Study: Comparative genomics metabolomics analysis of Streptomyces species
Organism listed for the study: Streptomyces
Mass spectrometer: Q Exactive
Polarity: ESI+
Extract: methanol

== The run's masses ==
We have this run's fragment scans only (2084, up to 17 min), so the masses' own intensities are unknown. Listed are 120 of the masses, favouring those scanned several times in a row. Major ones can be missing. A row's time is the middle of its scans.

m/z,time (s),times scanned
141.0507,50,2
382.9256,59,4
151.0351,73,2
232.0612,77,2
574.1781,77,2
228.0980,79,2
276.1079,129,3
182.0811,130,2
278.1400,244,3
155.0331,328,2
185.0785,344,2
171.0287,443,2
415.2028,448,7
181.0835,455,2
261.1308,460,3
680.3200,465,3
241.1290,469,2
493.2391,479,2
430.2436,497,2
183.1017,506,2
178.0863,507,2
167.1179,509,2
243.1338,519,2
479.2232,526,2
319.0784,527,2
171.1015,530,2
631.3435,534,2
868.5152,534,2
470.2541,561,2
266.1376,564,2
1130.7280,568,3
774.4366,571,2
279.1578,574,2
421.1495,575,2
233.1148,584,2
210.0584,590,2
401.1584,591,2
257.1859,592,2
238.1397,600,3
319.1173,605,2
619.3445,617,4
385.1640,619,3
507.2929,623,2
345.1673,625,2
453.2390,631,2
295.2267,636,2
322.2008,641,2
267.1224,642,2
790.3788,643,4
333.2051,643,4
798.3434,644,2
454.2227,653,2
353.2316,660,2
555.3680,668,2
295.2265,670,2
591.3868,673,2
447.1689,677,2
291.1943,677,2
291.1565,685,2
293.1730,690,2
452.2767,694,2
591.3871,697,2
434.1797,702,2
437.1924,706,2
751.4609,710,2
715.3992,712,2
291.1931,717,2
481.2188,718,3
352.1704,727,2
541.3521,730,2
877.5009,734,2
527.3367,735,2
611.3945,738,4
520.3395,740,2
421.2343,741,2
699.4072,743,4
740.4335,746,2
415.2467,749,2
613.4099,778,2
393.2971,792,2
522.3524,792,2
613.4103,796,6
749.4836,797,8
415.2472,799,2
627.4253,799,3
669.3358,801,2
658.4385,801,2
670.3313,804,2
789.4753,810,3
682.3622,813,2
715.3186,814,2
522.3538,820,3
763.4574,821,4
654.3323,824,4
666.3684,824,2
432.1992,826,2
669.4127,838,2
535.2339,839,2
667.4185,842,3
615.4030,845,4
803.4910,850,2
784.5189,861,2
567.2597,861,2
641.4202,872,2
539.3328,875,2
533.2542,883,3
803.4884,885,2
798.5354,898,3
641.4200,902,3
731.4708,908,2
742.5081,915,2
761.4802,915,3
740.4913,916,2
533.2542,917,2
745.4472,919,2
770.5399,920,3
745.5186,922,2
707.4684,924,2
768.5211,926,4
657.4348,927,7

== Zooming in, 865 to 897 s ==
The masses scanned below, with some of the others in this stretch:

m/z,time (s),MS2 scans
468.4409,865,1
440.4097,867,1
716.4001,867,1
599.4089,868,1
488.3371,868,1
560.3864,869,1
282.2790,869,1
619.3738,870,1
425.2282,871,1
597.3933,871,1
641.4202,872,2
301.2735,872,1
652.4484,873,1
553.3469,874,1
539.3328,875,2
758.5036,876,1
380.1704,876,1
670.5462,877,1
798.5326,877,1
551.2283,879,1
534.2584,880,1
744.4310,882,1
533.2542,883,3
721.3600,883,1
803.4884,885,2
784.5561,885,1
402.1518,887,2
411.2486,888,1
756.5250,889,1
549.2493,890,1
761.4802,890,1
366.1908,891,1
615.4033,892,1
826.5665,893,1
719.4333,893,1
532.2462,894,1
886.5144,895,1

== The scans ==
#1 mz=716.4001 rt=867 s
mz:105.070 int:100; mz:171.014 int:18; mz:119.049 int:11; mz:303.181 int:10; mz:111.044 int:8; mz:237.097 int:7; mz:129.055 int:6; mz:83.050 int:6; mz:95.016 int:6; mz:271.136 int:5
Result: Ranked ion formulas (unconfirmed): C39H58NO11+, score 0.66. If C39H58NO11+: assigned ions: 303.181 C15H27O6+, 237.097 C9H17O7+, 129.055 C6H9O3+, 119.049 C8H7O+, 111.044 C6H7O2+, 105.070 C8H9+, 83.050 C5H7O+.

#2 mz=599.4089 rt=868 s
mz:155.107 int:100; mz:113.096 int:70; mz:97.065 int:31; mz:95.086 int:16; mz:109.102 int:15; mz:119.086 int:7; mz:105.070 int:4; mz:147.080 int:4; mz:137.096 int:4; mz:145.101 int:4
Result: Ion formula probably C40H55O4+.
Peak assignments:
  m/z 95.086 C7H11+
  m/z 97.065 C6H9O+
  m/z 105.070 C8H9+
  m/z 109.102 C8H13+
  m/z 113.096 C7H13O+
  m/z 119.086 C9H11+
  m/z 147.080 C10H11O+
  m/z 155.107 C9H15O2+

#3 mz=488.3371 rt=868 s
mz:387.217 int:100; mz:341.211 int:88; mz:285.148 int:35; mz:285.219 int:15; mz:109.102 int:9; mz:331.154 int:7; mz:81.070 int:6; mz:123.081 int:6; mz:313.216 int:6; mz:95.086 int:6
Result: Ion formula probably C29H46NO5+. This spectrum alone may not be enough to confirm it.
Peak assignments:
  m/z 81.070 C6H9+
  m/z 95.086 C7H11+
  m/z 109.102 C8H13+
  m/z 123.081 C8H11O+
  m/z 285.148 C18H21O3+
  m/z 313.216 C21H29O2+
  m/z 341.211 C22H29O3+
  m/z 387.217 C23H31O5+

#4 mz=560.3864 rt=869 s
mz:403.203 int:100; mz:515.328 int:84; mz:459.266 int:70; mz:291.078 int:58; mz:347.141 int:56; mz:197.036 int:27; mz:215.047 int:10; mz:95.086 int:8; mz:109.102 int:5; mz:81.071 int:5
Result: Small ions: 109.102 C8H13+, 95.086 C7H11+.

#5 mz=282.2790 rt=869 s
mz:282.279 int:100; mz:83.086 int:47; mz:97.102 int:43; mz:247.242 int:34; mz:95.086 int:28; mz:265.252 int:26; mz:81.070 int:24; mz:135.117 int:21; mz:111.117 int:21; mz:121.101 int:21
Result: A weak lead: FA 18:1 amide, C18H35NO, [M+H]+.
Peak assignments:
  m/z 81.070 C6H9+
  m/z 83.086 C6H11+
  m/z 95.086 C7H11+
  m/z 97.102 C7H13+
  m/z 111.117 C8H15+
  m/z 121.101 C9H13+
  m/z 135.117 C10H15+
  m/z 247.242 C18H31+
  m/z 265.252 C18H33O+
  m/z 282.279 C18H36NO+ (precursor)

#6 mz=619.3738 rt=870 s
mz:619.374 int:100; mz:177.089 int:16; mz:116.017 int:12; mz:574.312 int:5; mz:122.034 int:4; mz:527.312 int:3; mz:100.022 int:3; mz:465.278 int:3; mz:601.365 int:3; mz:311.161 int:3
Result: Precursor loses H2O to 601.365.

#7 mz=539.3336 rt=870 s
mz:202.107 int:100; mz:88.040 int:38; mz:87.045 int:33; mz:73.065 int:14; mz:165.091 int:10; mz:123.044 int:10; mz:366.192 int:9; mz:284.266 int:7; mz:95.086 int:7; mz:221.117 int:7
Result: Ion formula probably C31H48NaO6+. This scan alone may not settle the call. Some main peaks are unassigned, so the spectrum may be mixed.

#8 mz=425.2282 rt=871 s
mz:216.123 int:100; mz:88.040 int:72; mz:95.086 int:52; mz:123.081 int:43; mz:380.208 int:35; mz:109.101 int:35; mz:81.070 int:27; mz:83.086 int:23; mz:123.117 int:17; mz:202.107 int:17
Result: Precursor loses CH3NO to 380.208. Ranked ion formulas (unconfirmed): C21H33N2O7+, score 0.66. If C21H33N2O7+: fragments: 380.208 C20H30NO6+, 216.123 C10H18NO4+, 202.107 C9H16NO4+, 123.117 C9H15+, 123.081 C8H11O+, 109.101 C8H13+, 95.086 C7H11+, 88.040 C3H6NO2+, 83.086 C6H11+, 81.070 C6H9+.

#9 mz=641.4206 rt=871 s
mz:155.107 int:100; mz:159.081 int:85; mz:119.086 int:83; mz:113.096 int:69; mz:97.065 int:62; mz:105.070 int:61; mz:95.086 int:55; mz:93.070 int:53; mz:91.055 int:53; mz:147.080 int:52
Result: [M+H]+ of C42H56O5; a weak lead is Crassostreaxanthin A acetate, CC(=O)CC1CC(C)C(C)(CC(=O)C(C)=CC=CC(C)=CC=CC=C(C)C=CC=C(C)C#CC2=C(C)CC(OC(C)=O)CC2(C)C)O1 or something close to it.
Possible structures (probability):
  Crassostreaxanthin A acetate, CC(=O)CC1CC(C)C(C)(CC(=O)C(C)=CC=CC(C)=CC=CC=C(C)C=CC=C(C)C#CC2=C(C)CC(OC(C)=O)CC2(C)C)O1 as [M+H]+: 40%
  Fucoxanthin, CC(=O)OC1CC(C)(C)C(=C=CC(C)=CC=CC(C)=CC=CC=C(C)C=CC=C(C)C(=O)CC23OC2(C)CC(O)CC3(C)C)C(C)(O)C1 as [M+H-H2O]+: 16%
  not listed: 44%
Peak assignments:
  m/z 91.055 C7H7+
  m/z 93.070 C7H9+
  m/z 95.086 C7H11+
  m/z 97.065 C6H9O+
  m/z 105.070 C8H9+
  m/z 113.096 C7H13O+
  m/z 119.086 C9H11+
  m/z 147.080 C10H11O+
  m/z 155.107 C9H15O2+
  m/z 159.081 C11H11O+

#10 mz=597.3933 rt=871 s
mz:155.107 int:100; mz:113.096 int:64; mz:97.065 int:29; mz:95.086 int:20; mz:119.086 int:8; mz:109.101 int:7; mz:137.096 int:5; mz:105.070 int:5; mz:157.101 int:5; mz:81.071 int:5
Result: Ion formula probably C40H53O4+. Another ion of the same compound would help confirm this.
Peak assignments:
  m/z 81.071 C6H9+
  m/z 95.086 C7H11+
  m/z 97.065 C6H9O+
  m/z 105.070 C8H9+
  m/z 109.101 C8H13+
  m/z 113.096 C7H13O+
  m/z 119.086 C9H11+
  m/z 137.096 C9H13O+
  m/z 155.107 C9H15O2+
  m/z 157.101 C12H13+

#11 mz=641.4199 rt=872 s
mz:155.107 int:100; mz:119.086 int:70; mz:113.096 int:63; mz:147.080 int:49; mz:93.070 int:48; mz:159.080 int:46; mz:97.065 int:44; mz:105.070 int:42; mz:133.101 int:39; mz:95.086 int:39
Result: [M+H]+ of C42H56O5; a weak lead is Crassostreaxanthin A acetate, CC(=O)CC1CC(C)C(C)(CC(=O)C(C)=CC=CC(C)=CC=CC=C(C)C=CC=C(C)C#CC2=C(C)CC(OC(C)=O)CC2(C)C)O1 or something close to it. Likely class: Prenol lipids.
Possible structures (probability):
  Crassostreaxanthin A acetate, CC(=O)CC1CC(C)C(C)(CC(=O)C(C)=CC=CC(C)=CC=CC=C(C)C=CC=C(C)C#CC2=C(C)CC(OC(C)=O)CC2(C)C)O1 as [M+H]+: 29%
  Fucoxanthin, CC(=O)OC1CC(C)(C)C(=C=CC(C)=CC=CC(C)=CC=CC=C(C)C=CC=C(C)C(=O)CC23OC2(C)CC(O)CC3(C)C)C(C)(O)C1 as [M+H-H2O]+: 5%
  CC(=O)CC(O)CC(C)=C(C)CC(=O)C(C)=CC=CC(C)=CC=CC=C(C)C=CC=C(C)C#CC1=C(C)CC(OC(C)=O)CC1(C)C as [M+H]+: 3%
  not listed: 63%
Peak assignments:
  m/z 93.070 C7H9+
  m/z 95.086 C7H11+
  m/z 97.065 C6H9O+
  m/z 105.070 C8H9+
  m/z 113.096 C7H13O+
  m/z 119.086 C9H11+
  m/z 133.101 C10H13+
  m/z 147.080 C10H11O+
  m/z 155.107 C9H15O2+
  m/z 159.080 C11H11O+

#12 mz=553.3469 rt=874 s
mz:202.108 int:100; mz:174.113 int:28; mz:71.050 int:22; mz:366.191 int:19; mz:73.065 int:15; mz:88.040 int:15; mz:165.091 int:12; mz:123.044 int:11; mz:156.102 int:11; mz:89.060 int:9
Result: Small ions: 174.113 C8H16NO3+, 156.102 C8H14NO2+, 123.044 C7H7O2+, 89.060 C4H9O2+, 88.040 C3H6NO2+, 73.065 C4H9O+, 71.050 C4H7O+.

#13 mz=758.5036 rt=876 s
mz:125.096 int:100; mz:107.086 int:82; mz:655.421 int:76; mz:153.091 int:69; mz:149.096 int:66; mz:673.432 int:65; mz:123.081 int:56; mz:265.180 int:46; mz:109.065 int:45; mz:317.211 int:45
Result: Small ions: 149.096 C10H13O+, 125.096 C8H13O+, 123.081 C8H11O+, 109.065 C7H9O+, 107.086 C8H11+.

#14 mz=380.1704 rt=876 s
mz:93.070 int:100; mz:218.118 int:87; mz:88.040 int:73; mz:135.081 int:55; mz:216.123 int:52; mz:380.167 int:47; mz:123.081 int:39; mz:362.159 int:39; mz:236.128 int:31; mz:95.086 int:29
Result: Likely formula C19H25NO7 ([M+H]+, ion C19H26NO7+).
Peak assignments:
  m/z 88.040 C3H6NO2+
  m/z 93.070 C7H9+
  m/z 95.086 C7H11+
  m/z 123.081 C8H11O+
  m/z 135.081 C9H11O+
  m/z 216.123 C10H18NO4+
  m/z 218.118 C13H16NO2+
  m/z 236.128 C13H18NO3+
  m/z 380.167 C19H26NO7+ (precursor)

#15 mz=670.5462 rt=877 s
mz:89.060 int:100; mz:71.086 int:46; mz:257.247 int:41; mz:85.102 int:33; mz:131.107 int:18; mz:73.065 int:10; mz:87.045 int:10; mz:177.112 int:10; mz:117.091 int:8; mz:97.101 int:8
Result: [M+NH4]+ of C35H72O10; a weak lead is CCCCCCCCCCCCCCOCC(C)OCC(C)OCC(C)OCCOCCOCCOCCOCCOCCO or something close to it. Likely class: Organooxygen compounds.
Peak assignments:
  m/z 71.086 C5H11+
  m/z 73.065 C4H9O+
  m/z 85.102 C6H13+
  m/z 87.045 C4H7O2+
  m/z 97.101 C7H13+
  m/z 117.091 C6H13O2+
  m/z 131.107 C7H15O2+
  m/z 257.247 C16H33O2+

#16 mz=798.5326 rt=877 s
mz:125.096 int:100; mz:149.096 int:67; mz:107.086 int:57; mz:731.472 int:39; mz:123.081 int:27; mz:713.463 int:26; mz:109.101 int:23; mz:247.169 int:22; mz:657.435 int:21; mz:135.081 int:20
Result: [M+NH4]+ of C43H72O12; a weak lead is CCC(=O)OC1(CO)OC(C2CC(C)C(C3(C)CCC(C4(C)CC(C)C5(OC(CC6CCC(C)C(C(C)C(=O)O)O6)CC(OC)C5C)O4)O3)O2)C(C)CC1C or something close to it.
Peak assignments:
  m/z 107.086 C8H11+
  m/z 109.101 C8H13+
  m/z 123.081 C8H11O+
  m/z 125.096 C8H13O+
  m/z 135.081 C9H11O+
  m/z 149.096 C10H13O+
  m/z 247.169 C16H23O2+
  m/z 713.463 C42H65O9+

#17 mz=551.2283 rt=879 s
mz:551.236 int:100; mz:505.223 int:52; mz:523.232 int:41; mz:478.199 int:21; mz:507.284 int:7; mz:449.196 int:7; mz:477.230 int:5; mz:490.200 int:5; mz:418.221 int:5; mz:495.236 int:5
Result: Precursor loses C2H2O3 to 477.230.

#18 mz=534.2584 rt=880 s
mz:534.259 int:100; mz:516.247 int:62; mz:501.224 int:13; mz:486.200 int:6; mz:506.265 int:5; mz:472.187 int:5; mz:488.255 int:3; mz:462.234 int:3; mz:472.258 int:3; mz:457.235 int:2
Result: Ranked ion formulas (unconfirmed): C21H44NO12S+, score 0.09.

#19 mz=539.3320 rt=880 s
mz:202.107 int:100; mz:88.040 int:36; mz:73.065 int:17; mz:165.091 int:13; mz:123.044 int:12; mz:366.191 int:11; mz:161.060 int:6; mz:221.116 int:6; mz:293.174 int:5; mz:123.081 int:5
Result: Small ions: 123.044 C7H7O2+, 88.040 C3H6NO2+, 73.065 C4H9O+.

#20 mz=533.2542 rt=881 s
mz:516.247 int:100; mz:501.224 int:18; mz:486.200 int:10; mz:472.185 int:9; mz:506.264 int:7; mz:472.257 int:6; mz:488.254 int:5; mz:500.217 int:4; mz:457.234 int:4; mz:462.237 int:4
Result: Ion formula probably C33H33N4O3+. This scan alone may not settle the call.

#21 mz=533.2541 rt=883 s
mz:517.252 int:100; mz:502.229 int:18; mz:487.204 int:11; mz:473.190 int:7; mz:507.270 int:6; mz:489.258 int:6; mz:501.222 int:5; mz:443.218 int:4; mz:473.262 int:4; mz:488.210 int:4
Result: Ion formula probably C33H33N4O3+. This scan alone may not settle the call. Some main peaks are unassigned, so the spectrum may be mixed.

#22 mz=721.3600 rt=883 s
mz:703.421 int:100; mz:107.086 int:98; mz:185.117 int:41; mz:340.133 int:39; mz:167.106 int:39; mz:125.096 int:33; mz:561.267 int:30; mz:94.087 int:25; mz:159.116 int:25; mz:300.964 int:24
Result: Small ions: 125.096 C8H13O+, 107.086 C8H11+.

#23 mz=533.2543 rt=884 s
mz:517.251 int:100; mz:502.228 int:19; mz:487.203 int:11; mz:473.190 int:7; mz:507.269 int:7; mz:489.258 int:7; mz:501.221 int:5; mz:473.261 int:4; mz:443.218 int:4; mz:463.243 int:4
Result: Ion formula probably C33H33N4O3+. This scan alone may not settle the call. Some main peaks are unassigned, so the spectrum may be mixed.

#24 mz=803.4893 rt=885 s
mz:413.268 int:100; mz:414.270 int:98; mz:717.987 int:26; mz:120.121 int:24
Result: Ion formula probably C43H72NaO12+. Another ion of the same compound would help confirm this.

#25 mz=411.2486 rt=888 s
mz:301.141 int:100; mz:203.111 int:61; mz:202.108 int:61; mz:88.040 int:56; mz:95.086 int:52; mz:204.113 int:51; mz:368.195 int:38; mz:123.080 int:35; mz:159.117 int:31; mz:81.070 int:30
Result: Small ions: 123.080 C8H11O+, 95.086 C7H11+, 88.040 C3H6NO2+, 81.070 C6H9+.

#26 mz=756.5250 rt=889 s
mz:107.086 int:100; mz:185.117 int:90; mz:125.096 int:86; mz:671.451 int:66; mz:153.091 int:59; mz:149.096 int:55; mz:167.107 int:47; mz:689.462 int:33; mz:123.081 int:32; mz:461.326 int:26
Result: Likely formula C41H70O11 ([M+NH4]+, ion C41H74NO11+).
Possible structures for C41H70O11 [M+NH4]+ (probability):
  COC1CC(CC2CCC(C)C(C(C)C(=O)O)O2)OC2(OC(C)(C3CCC(C)(C4OC(C5OC(CO)(OC)C(C)CC5C)CC4C)O3)CC2C)C1C: 8%
  COCC1(O)OC(C2CC(C)C(C3(C)CCC(C4(C)CC(C)C5(OC(CC6CCC(C)C(C(C)C(=O)O)O6)CC(OC)C5C)O4)O3)O2)C(C)CC1C: 4%
  COC(=O)C(C)C1OC(CC2CC(OC)C(C)C3(O2)OC(C)(C2CCC(C)(C4OC(C5OC(O)(CO)C(C)CC5C)CC4C)O2)CC3C)CCC1C (in silico): 4%
  COC1CC(CC(O)CCC(C)C=C(C)C(=O)O)OC2(OC(C)(C3CCC(C)(C4OC(C5OC(OC)(OC)C(C)CC5C)CC4C)O3)CC2C)C1C: 4%
  not listed: 80%
Peak assignments:
  m/z 107.086 C8H11+
  m/z 123.081 C8H11O+
  m/z 125.096 C8H13O+
  m/z 149.096 C10H13O+
  m/z 153.091 C9H13O2+
  m/z 167.107 C10H15O2+
  m/z 185.117 C10H17O3+
  m/z 461.326 C28H45O5+
  m/z 671.451 C40H63O8+

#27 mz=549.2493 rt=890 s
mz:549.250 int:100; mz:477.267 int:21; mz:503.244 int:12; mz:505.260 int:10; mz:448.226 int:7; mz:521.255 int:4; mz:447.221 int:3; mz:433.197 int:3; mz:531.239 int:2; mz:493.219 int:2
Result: [M+H]+ of C33H32N4O4; a weak lead is C=Cc1c(C)c2cc3nc4c5c6nc(cc7[nH]c(cc1[nH]2)c(C)c7CC)C(C)=C6C(=O)OC5(O)C(=O)CCC4C3C or something close to it. Likely class: Tetrapyrroles and derivatives.
Possible structures for C33H32N4O4 [M+H]+ (probability):
  C=Cc1c(C)c2cc3nc4c5c6nc(cc7[nH]c(cc1[nH]2)c(C)c7CC)C(C)=C6C(=O)OC5(O)C(=O)CCC4C3C: 35%
  C=CC1=C(C)c2cc3[nH]c(c4c5[nH]c(cc6nc(cc1n2)C(C)=C6CC)c(C)c5C(=O)OC4=O)C(CCC=O)C3C (in silico): 4%
  not listed: 61%
Peak assignments:
  m/z 477.267 C31H33N4O+
  m/z 503.244 C32H31N4O2+
  m/z 505.260 C32H33N4O2+
  m/z 521.255 C32H33N4O3+
  m/z 531.239 C33H31N4O3+
  m/z 549.250 C33H33N4O4+ (precursor)

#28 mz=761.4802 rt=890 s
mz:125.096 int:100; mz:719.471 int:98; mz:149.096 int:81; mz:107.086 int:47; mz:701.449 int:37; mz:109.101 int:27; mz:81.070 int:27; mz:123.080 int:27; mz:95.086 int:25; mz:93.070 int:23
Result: Comes out with scan 26, and the two masses fit one molecule, C41H70O11, as [M+NH4]+ there and [M+Na]+ here. That would make the ion C41H70NaO11+.
Peak assignments:
  m/z 81.070 C6H9+
  m/z 93.070 C7H9+
  m/z 95.086 C7H11+
  m/z 107.086 C8H11+
  m/z 109.101 C8H13+
  m/z 123.080 C8H11O+
  m/z 125.096 C8H13O+
  m/z 149.096 C10H13O+
  m/z 719.471 C39H68NaO10+

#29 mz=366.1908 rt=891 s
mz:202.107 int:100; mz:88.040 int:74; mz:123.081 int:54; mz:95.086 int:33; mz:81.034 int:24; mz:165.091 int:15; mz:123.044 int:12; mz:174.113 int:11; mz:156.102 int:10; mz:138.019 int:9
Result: Tentatively Harzianic acid, CCCC=CC=CC(O)=C1C(=O)C(CC(O)(C(=O)O)C(C)C)N(C)C1=O (C19H27NO6, [M+H]+).
Possible structures for C19H27NO6 [M+H]+ (probability):
  Harzianic acid, CCCC=CC=CC(O)=C1C(=O)C(CC(O)(C(=O)O)C(C)C)N(C)C1=O: 54%
  not listed: 46%
Peak assignments:
  m/z 81.034 C5H5O+
  m/z 88.040 C3H6NO2+
  m/z 95.086 C7H11+
  m/z 123.044 C7H7O2+
  m/z 123.081 C8H11O+
  m/z 138.019 C6H4NO3+
  m/z 156.102 C8H14NO2+
  m/z 165.091 C10H13O2+
  m/z 174.113 C8H16NO3+
  m/z 202.107 C9H16NO4+

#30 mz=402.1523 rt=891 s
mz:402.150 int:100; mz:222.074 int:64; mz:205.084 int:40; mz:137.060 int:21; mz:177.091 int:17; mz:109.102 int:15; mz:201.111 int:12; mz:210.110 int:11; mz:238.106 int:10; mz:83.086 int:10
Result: Likely formula C19H25NO7 ([M+Na]+, ion C19H25NNaO7+). Another ion of the same compound would help confirm this.
Peak assignments:
  m/z 83.086 C6H11+
  m/z 109.102 C8H13+
  m/z 137.060 C8H9O2+
  m/z 177.091 C11H13O2+
  m/z 205.084 C10H14NaO3+
  m/z 210.110 C9H17NNaO3+
  m/z 222.074 C9H13NNaO4+
  m/z 238.106 C10H17NNaO4+
  m/z 402.150 C19H25NNaO7+ (precursor)

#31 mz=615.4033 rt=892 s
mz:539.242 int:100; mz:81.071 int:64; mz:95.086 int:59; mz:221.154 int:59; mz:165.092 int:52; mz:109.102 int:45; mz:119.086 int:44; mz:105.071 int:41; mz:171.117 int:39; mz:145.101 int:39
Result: Small ions: 171.117 C13H15+, 165.092 C10H13O2+, 145.101 C11H13+, 119.086 C9H11+, 109.102 C8H13+, 105.071 C8H9+, 95.086 C7H11+, 81.071 C6H9+.

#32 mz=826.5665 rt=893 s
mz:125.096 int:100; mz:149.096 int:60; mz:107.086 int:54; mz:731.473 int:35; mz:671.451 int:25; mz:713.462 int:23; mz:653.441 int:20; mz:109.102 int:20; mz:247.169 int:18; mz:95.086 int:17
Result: [M+NH4]+ of C45H76O12; a weak lead is COC1CC(CC2CCC(C)C(C(C)C(=O)O)O2)OC2(OC(C)(C3CCC(C)(C4OC(C5OC(COC(=O)C(C)C)(OC)C(C)CC5C)CC4C)O3)CC2C)C1C or something close to it.
Possible structures for C45H76O12 [M+NH4]+ (probability):
  COC1CC(CC2CCC(C)C(C(C)C(=O)O)O2)OC2(OC(C)(C3CCC(C)(C4OC(C5OC(COC(=O)C(C)C)(OC)C(C)CC5C)CC4C)O3)CC2C)C1C: 18%
  COC(=O)C(C)C1OC(CC2CC(OC)C(C)C3(O2)OC(C)(C2CCC(C)(C4OC(C5OC(O)(COC(=O)C(C)C)C(C)CC5C)CC4C)O2)CC3C)CCC1C (in silico): 3%
  not listed: 79%
Peak assignments:
  m/z 95.086 C7H11+
  m/z 107.086 C8H11+
  m/z 109.102 C8H13+
  m/z 125.096 C8H13O+
  m/z 149.096 C10H13O+
  m/z 247.169 C16H23O2+
  m/z 713.462 C42H65O9+
  m/z 731.473 C42H67O10+

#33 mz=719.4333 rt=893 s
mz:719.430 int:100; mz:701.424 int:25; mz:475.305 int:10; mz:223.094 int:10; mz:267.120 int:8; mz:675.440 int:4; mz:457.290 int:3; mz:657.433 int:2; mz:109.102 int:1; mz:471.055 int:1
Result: Precursor loses H2O to 701.424. Small ions: 109.102 C8H13+.

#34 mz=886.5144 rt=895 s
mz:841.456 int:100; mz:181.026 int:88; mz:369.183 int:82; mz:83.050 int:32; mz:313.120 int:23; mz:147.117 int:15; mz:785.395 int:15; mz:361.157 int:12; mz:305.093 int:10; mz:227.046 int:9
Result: Small ions: 147.117 C11H15+, 83.050 C5H7O+.

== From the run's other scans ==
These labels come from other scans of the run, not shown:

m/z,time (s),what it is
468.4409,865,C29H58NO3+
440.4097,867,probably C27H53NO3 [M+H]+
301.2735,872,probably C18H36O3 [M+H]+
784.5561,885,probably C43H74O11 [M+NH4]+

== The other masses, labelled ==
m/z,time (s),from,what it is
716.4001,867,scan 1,unknown
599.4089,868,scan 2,tentatively C40H55O4+
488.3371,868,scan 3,tentatively C29H46NO5+
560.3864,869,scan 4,unknown
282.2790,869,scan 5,"tentatively FA 18:1 amide, C18H35NO [M+H]+, usually a lab contaminant"
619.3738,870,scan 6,unknown
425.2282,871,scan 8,unknown
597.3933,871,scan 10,tentatively C40H53O4+
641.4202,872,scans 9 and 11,"tentatively Crassostreaxanthin A acetate or an isomer, C42H56O5 [M+H]+"
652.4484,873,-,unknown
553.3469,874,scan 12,unknown
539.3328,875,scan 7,tentatively C31H48NaO6+ (the spectrum may be mixed)
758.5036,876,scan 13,unknown
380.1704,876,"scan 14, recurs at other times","probably C19H25NO7 [M+H]+ (perhaps background, or a peak's tail)"
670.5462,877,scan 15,"tentatively CCCCCCCCCCCCCCOCC(C)OCC(C)OCC(C)OCCOCCOCCOCCOCCOCCO or an isomer, C35H72O10 [M+NH4]+, usually a lab contaminant"
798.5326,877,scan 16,"tentatively CCC(=O)OC1(CO)OC(C2CC(C)C(C3(C)CCC(C4(C)CC(C)C5(OC(CC6CCC(C)C(C(C)C(=O)O)O6)CC(OC)C5C)O4)O3)O2)C(C)CC1C or an isomer, C43H72O12 [M+NH4]+"
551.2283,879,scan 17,unknown
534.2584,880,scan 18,unknown
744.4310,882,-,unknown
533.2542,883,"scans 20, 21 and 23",tentatively C33H33N4O3+
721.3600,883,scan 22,unknown
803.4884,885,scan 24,tentatively C43H72NaO12+
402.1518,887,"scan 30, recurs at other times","probably C19H25NO7 [M+Na]+ (perhaps background, or a peak's tail)"
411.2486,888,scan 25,unknown
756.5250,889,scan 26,probably C41H70O11 [M+NH4]+
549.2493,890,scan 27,"tentatively C=Cc1c(C)c2cc3nc4c5c6nc(cc7[nH]c(cc1[nH]2)c(C)c7CC)C(C)=C6C(=O)OC5(O)C(=O)CCC4C3C or an isomer, C33H32N4O4 [M+H]+"
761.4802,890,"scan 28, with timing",probably [M+Na]+ of the molecule that gives 756.5250 (C41H70O11)
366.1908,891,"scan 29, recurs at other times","tentatively Harzianic acid, C19H27NO6 [M+H]+ (perhaps background, or a peak's tail)"
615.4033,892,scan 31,unknown
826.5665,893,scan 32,"tentatively COC1CC(CC2CCC(C)C(C(C)C(=O)O)O2)OC2(OC(C)(C3CCC(C)(C4OC(C5OC(COC(=O)C(C)C)(OC)C(C)CC5C)CC4C)O3)CC2C)C1C or an isomer, C45H76O12 [M+NH4]+"
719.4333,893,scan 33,unknown
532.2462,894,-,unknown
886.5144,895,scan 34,unknown

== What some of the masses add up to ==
- At 889 s, 2 masses probably come from one molecule, C41H70O11: 756.5250 [M+NH4]+ and 761.4802 [M+Na]+.